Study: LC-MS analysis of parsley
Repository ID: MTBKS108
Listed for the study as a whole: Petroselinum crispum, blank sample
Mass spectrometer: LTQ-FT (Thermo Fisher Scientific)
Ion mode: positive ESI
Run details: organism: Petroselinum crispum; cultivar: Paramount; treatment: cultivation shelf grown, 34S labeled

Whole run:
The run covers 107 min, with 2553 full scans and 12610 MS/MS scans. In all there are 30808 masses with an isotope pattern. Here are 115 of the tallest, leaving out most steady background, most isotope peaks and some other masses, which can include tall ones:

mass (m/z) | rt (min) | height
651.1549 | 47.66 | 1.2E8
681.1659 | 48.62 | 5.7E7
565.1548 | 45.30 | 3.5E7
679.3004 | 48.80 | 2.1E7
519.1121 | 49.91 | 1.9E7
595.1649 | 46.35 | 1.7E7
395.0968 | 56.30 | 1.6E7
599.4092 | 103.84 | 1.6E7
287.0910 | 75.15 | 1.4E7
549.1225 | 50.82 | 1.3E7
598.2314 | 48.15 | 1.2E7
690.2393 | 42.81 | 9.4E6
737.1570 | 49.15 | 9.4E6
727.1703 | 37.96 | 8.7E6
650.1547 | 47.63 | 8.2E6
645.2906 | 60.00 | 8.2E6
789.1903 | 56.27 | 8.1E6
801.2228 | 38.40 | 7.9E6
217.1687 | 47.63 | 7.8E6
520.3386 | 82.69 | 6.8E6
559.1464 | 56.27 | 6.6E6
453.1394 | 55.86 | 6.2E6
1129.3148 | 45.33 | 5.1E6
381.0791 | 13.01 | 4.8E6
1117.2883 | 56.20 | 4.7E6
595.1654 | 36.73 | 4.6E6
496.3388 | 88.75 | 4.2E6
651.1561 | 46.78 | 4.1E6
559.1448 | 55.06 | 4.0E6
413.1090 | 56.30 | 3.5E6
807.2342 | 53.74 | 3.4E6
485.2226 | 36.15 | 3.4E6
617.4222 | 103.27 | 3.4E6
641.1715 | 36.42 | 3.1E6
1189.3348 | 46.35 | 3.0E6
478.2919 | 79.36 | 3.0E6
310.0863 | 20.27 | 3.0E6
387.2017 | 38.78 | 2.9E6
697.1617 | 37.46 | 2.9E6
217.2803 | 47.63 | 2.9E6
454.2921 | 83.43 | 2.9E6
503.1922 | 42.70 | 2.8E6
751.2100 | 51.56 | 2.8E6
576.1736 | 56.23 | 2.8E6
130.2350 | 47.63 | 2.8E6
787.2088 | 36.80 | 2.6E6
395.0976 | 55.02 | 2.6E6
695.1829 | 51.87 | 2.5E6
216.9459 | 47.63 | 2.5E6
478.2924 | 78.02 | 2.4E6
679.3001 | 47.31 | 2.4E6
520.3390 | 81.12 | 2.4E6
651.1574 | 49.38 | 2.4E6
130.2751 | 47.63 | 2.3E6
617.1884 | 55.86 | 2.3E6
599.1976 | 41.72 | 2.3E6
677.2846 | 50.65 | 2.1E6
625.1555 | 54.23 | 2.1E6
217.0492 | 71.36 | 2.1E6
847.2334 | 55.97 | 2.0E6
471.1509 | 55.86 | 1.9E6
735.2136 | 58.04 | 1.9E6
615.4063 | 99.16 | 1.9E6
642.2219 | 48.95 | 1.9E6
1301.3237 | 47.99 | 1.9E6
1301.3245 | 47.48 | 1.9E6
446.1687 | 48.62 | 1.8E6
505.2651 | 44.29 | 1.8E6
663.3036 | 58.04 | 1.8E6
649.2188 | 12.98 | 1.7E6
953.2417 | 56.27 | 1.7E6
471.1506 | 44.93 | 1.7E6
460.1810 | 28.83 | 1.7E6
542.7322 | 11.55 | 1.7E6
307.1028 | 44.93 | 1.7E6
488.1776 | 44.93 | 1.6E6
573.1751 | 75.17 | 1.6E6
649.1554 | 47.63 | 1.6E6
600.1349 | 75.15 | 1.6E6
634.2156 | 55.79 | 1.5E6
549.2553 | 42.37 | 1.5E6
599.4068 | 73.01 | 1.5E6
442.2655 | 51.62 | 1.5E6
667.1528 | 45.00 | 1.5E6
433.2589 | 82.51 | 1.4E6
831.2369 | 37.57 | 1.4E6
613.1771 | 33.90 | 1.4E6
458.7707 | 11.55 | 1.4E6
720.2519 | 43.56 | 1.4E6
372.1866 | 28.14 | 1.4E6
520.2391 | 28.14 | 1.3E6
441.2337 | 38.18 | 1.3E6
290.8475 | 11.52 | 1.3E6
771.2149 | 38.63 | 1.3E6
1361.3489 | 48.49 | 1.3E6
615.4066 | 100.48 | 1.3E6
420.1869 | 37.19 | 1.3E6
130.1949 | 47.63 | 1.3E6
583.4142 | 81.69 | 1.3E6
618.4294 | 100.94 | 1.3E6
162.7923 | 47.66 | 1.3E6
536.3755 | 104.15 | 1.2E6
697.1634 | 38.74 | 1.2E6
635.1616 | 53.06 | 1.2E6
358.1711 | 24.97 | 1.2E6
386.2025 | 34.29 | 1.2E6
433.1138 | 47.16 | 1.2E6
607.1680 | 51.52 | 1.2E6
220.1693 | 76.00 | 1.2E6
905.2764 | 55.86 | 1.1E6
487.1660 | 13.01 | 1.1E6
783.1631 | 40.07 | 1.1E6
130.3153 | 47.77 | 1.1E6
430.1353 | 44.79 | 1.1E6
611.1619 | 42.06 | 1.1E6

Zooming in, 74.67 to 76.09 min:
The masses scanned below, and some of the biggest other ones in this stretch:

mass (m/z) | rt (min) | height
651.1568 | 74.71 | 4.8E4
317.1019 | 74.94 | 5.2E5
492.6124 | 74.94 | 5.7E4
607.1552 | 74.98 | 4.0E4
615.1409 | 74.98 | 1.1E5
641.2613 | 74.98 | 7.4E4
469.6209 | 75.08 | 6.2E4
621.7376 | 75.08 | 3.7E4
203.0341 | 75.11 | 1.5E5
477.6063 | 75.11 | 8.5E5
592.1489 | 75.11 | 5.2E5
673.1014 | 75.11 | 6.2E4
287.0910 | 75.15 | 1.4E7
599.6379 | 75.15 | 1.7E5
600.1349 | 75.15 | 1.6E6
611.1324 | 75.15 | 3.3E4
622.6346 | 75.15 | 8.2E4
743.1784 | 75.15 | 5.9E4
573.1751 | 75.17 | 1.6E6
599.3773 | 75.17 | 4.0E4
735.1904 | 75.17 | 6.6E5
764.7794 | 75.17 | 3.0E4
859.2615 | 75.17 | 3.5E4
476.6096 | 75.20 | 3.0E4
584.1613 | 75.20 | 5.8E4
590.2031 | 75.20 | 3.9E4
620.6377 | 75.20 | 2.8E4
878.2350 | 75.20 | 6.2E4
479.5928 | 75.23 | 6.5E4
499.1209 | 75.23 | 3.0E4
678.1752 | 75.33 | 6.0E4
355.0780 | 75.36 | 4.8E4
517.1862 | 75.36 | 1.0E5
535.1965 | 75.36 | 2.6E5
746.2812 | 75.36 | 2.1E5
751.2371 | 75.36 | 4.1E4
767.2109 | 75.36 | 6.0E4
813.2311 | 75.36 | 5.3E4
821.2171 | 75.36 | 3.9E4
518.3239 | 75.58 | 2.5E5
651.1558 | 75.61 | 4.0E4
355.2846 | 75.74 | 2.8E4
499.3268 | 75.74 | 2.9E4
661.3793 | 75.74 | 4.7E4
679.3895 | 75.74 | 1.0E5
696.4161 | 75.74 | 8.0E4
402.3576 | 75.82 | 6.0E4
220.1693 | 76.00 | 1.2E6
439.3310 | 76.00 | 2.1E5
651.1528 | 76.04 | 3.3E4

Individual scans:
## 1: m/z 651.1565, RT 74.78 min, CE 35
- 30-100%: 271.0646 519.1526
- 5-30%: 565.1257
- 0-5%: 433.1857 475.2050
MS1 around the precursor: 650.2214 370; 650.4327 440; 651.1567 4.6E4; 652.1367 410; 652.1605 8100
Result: Candidate ion formulas, none certain: C21H37N2O17P2+ 0.37. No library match.

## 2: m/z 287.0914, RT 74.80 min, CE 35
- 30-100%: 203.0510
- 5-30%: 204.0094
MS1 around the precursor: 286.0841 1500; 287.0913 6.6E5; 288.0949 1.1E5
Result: Ion formula probably C16H15O5+. This scan alone may not settle the call.

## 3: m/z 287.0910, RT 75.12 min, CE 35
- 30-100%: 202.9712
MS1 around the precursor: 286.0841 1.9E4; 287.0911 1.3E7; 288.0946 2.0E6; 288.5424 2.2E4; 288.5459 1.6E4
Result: Ion formula probably C16H15O5+. This scan alone may not settle the call. Much of the strong signal is not assigned to this ion.

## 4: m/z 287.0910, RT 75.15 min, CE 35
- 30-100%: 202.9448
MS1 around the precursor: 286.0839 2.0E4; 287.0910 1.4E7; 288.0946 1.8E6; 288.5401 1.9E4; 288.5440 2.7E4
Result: Ion formula probably C16H15O5+. This scan alone may not settle the call. Much of the strong signal is not assigned to this ion.

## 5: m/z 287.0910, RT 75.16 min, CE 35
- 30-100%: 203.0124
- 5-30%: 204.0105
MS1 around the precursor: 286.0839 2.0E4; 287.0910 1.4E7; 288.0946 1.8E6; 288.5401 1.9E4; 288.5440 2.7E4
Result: Ion formula probably C16H15O5+. Likely class: Coumarins and derivatives. This scan alone may not settle the call.
Possible structures for C16H14O5 [M+H]+ (probability):
Oxypeucedanin, CC1(C)OC1COc1c2ccoc2cc2oc(=O)ccc12: 0.21
Pabulenol, C=C(C)C(O)COc1c2ccoc2cc2oc(=O)ccc12: 0.03
none of these: 0.76

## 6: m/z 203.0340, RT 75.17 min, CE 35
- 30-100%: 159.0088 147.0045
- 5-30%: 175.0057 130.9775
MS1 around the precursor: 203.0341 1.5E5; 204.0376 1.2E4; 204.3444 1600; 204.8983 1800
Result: Likely calcium adduct ion: CaC6H10N3ONa+.

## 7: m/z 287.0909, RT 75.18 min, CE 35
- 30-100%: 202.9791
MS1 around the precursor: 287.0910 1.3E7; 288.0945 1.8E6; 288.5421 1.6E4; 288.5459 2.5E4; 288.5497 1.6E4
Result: Ion formula probably C16H15O5+. This scan alone may not settle the call. Much of the strong signal is not assigned to this ion.

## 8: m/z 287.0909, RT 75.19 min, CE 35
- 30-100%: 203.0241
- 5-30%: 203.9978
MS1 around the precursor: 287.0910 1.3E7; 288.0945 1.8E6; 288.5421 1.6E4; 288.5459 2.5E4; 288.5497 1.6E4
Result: Ion formula probably C16H15O5+. This scan alone may not settle the call. Much of the strong signal is not assigned to this ion.

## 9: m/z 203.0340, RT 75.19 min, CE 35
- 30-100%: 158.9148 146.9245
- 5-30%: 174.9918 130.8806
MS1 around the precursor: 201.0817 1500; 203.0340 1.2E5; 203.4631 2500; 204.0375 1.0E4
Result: Likely inorganic or metal-containing ion.

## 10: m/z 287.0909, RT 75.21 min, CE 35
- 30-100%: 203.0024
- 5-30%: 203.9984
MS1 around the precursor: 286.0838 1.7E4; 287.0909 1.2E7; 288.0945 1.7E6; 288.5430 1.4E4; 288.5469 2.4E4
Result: Ion formula probably C16H15O5+. This scan alone may not settle the call. Much of the strong signal is not assigned to this ion.

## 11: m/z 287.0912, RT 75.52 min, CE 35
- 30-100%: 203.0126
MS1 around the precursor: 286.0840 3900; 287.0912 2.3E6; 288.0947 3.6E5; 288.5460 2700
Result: Ion formula probably C16H15O5+. This scan alone may not settle the call.
Possible structures for C16H14O5 [M+H]+ (probability):
Oxypeucedanin, CC1(C)OC1COc1c2ccoc2cc2oc(=O)ccc12: 0.19
Pabulenol, C=C(C)C(O)COc1c2ccoc2cc2oc(=O)ccc12: 0.03
none of these: 0.78

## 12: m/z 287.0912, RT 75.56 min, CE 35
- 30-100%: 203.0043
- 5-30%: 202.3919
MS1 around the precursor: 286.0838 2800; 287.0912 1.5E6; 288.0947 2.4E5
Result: Ion formula probably C16H15O5+. This scan alone may not settle the call. Much of the strong signal is not assigned to this ion.

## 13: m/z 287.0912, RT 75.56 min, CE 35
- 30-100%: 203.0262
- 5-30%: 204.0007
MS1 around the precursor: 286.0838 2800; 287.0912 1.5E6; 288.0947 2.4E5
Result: Ion formula probably C16H15O5+. This scan alone may not settle the call. Much of the strong signal is not assigned to this ion.

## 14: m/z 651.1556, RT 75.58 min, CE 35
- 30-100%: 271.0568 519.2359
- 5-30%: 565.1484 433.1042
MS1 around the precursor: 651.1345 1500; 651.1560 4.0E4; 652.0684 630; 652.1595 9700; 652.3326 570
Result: Ion formula probably C29H31O17+. The call may need more than this one scan.

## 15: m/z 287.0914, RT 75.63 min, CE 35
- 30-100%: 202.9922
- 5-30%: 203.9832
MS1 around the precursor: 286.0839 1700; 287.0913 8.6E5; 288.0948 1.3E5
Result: Ion formula probably C16H15O5+. This scan alone may not settle the call. Much of the strong signal is not assigned to this ion.

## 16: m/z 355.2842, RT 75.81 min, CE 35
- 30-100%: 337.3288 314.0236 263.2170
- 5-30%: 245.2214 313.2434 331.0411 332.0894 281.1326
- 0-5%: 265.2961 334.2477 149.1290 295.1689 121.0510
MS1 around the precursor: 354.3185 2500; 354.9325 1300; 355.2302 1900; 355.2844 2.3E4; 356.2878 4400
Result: Ion formula probably C21H39O4+. Much of the strong signal is not assigned to this ion.

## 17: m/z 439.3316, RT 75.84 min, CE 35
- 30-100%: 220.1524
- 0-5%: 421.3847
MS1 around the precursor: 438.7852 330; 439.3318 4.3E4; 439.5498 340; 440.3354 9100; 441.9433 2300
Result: Ion formula C28H43N2O2+; adduct and structure open. This scan alone may not settle the call. Much of the strong signal is not assigned to this ion.

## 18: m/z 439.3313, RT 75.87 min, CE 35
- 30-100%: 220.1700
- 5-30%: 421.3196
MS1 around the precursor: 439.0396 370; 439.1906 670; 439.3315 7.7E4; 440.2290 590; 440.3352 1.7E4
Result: Peaks explained: 421.3196 C28H41N2O+, 220.1700 C14H22NO+. Ion formula C28H43N2O2+; adduct and structure open.

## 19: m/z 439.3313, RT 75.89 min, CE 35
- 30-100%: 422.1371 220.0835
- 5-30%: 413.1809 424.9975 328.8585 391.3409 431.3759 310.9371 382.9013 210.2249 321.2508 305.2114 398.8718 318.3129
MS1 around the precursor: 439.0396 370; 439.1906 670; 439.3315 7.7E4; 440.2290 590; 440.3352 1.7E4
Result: Ion formula C28H43N2O2+; adduct and structure open. This scan alone may not settle the call. Much of the strong signal is not assigned to this ion.

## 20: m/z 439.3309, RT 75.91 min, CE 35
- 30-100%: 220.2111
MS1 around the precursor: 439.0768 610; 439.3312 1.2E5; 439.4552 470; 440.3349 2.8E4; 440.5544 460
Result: Ion formula C28H43N2O2+; adduct and structure open. This scan alone may not settle the call. Much of the strong signal is not assigned to this ion.

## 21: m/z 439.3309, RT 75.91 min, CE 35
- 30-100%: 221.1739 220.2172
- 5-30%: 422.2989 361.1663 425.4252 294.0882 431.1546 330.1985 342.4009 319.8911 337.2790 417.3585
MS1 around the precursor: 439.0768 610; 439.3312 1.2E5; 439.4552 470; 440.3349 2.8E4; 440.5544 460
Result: Ion formula C28H43N2O2+; adduct and structure open. This scan alone may not settle the call. Much of the strong signal is not assigned to this ion.

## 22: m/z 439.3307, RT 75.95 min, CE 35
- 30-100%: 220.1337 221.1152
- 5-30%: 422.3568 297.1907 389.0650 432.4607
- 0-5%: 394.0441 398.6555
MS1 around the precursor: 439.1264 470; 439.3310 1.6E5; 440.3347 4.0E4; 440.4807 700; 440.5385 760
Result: Ion formula C28H43N2O2+; adduct and structure open. This scan alone may not settle the call.

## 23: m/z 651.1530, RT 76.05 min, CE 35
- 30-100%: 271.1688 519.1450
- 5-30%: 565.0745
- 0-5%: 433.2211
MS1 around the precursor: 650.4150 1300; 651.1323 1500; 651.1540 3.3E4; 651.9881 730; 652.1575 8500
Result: Ion formula probably C27H32NaO17+.

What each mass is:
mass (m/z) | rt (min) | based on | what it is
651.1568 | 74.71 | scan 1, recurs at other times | no label (perhaps background, or a peak's tail)
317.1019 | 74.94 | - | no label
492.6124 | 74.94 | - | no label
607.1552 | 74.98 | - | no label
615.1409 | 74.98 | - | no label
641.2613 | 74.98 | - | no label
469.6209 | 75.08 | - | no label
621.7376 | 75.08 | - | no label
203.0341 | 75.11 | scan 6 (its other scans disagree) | probably a calcium adduct ion
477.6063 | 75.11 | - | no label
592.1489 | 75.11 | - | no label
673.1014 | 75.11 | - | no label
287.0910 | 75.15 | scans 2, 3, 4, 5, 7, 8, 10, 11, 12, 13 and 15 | tentatively C16H15O5+, which with 573.1751, 590.2031 and 611.1324 fits [M+H]+ of C16H14O5
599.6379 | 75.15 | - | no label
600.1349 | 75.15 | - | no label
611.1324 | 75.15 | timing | probably [2M+K]+ of the molecule that gives 287.0910 (tentatively C16H14O5)
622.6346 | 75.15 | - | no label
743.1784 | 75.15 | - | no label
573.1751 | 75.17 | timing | probably [2M+H]+ of the molecule that gives 287.0910 (tentatively C16H14O5)
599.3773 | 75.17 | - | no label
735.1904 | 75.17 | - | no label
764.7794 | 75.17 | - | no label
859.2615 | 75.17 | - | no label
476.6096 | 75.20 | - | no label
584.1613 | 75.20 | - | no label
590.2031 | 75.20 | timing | probably [2M+NH4]+ of the molecule that gives 287.0910 (tentatively C16H14O5)
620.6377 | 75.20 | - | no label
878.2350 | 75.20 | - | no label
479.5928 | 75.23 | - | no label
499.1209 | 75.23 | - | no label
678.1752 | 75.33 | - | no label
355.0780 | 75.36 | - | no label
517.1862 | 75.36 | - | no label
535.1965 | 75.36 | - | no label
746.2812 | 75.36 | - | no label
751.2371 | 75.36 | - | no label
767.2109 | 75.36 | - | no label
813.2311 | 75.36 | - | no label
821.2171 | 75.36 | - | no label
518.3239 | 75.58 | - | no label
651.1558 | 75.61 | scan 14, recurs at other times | tentatively C29H31O17+ (perhaps background, or a peak's tail)
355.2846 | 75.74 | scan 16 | tentatively C21H39O4+ (the spectrum may be mixed)
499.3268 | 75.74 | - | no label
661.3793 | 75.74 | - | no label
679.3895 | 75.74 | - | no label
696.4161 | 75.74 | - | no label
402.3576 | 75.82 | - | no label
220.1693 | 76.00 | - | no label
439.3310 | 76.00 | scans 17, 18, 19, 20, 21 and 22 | probably C28H43N2O2+ (the spectrum may be mixed)
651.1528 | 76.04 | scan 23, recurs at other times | tentatively C27H32NaO17+ (perhaps background, or a peak's tail)

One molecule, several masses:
- At 75.15 min, 4 masses probably come from one molecule, C16H14O5: 287.0910 [M+H]+, 573.1751 [2M+H]+, 590.2031 [2M+NH4]+ and 611.1324 [2M+K]+.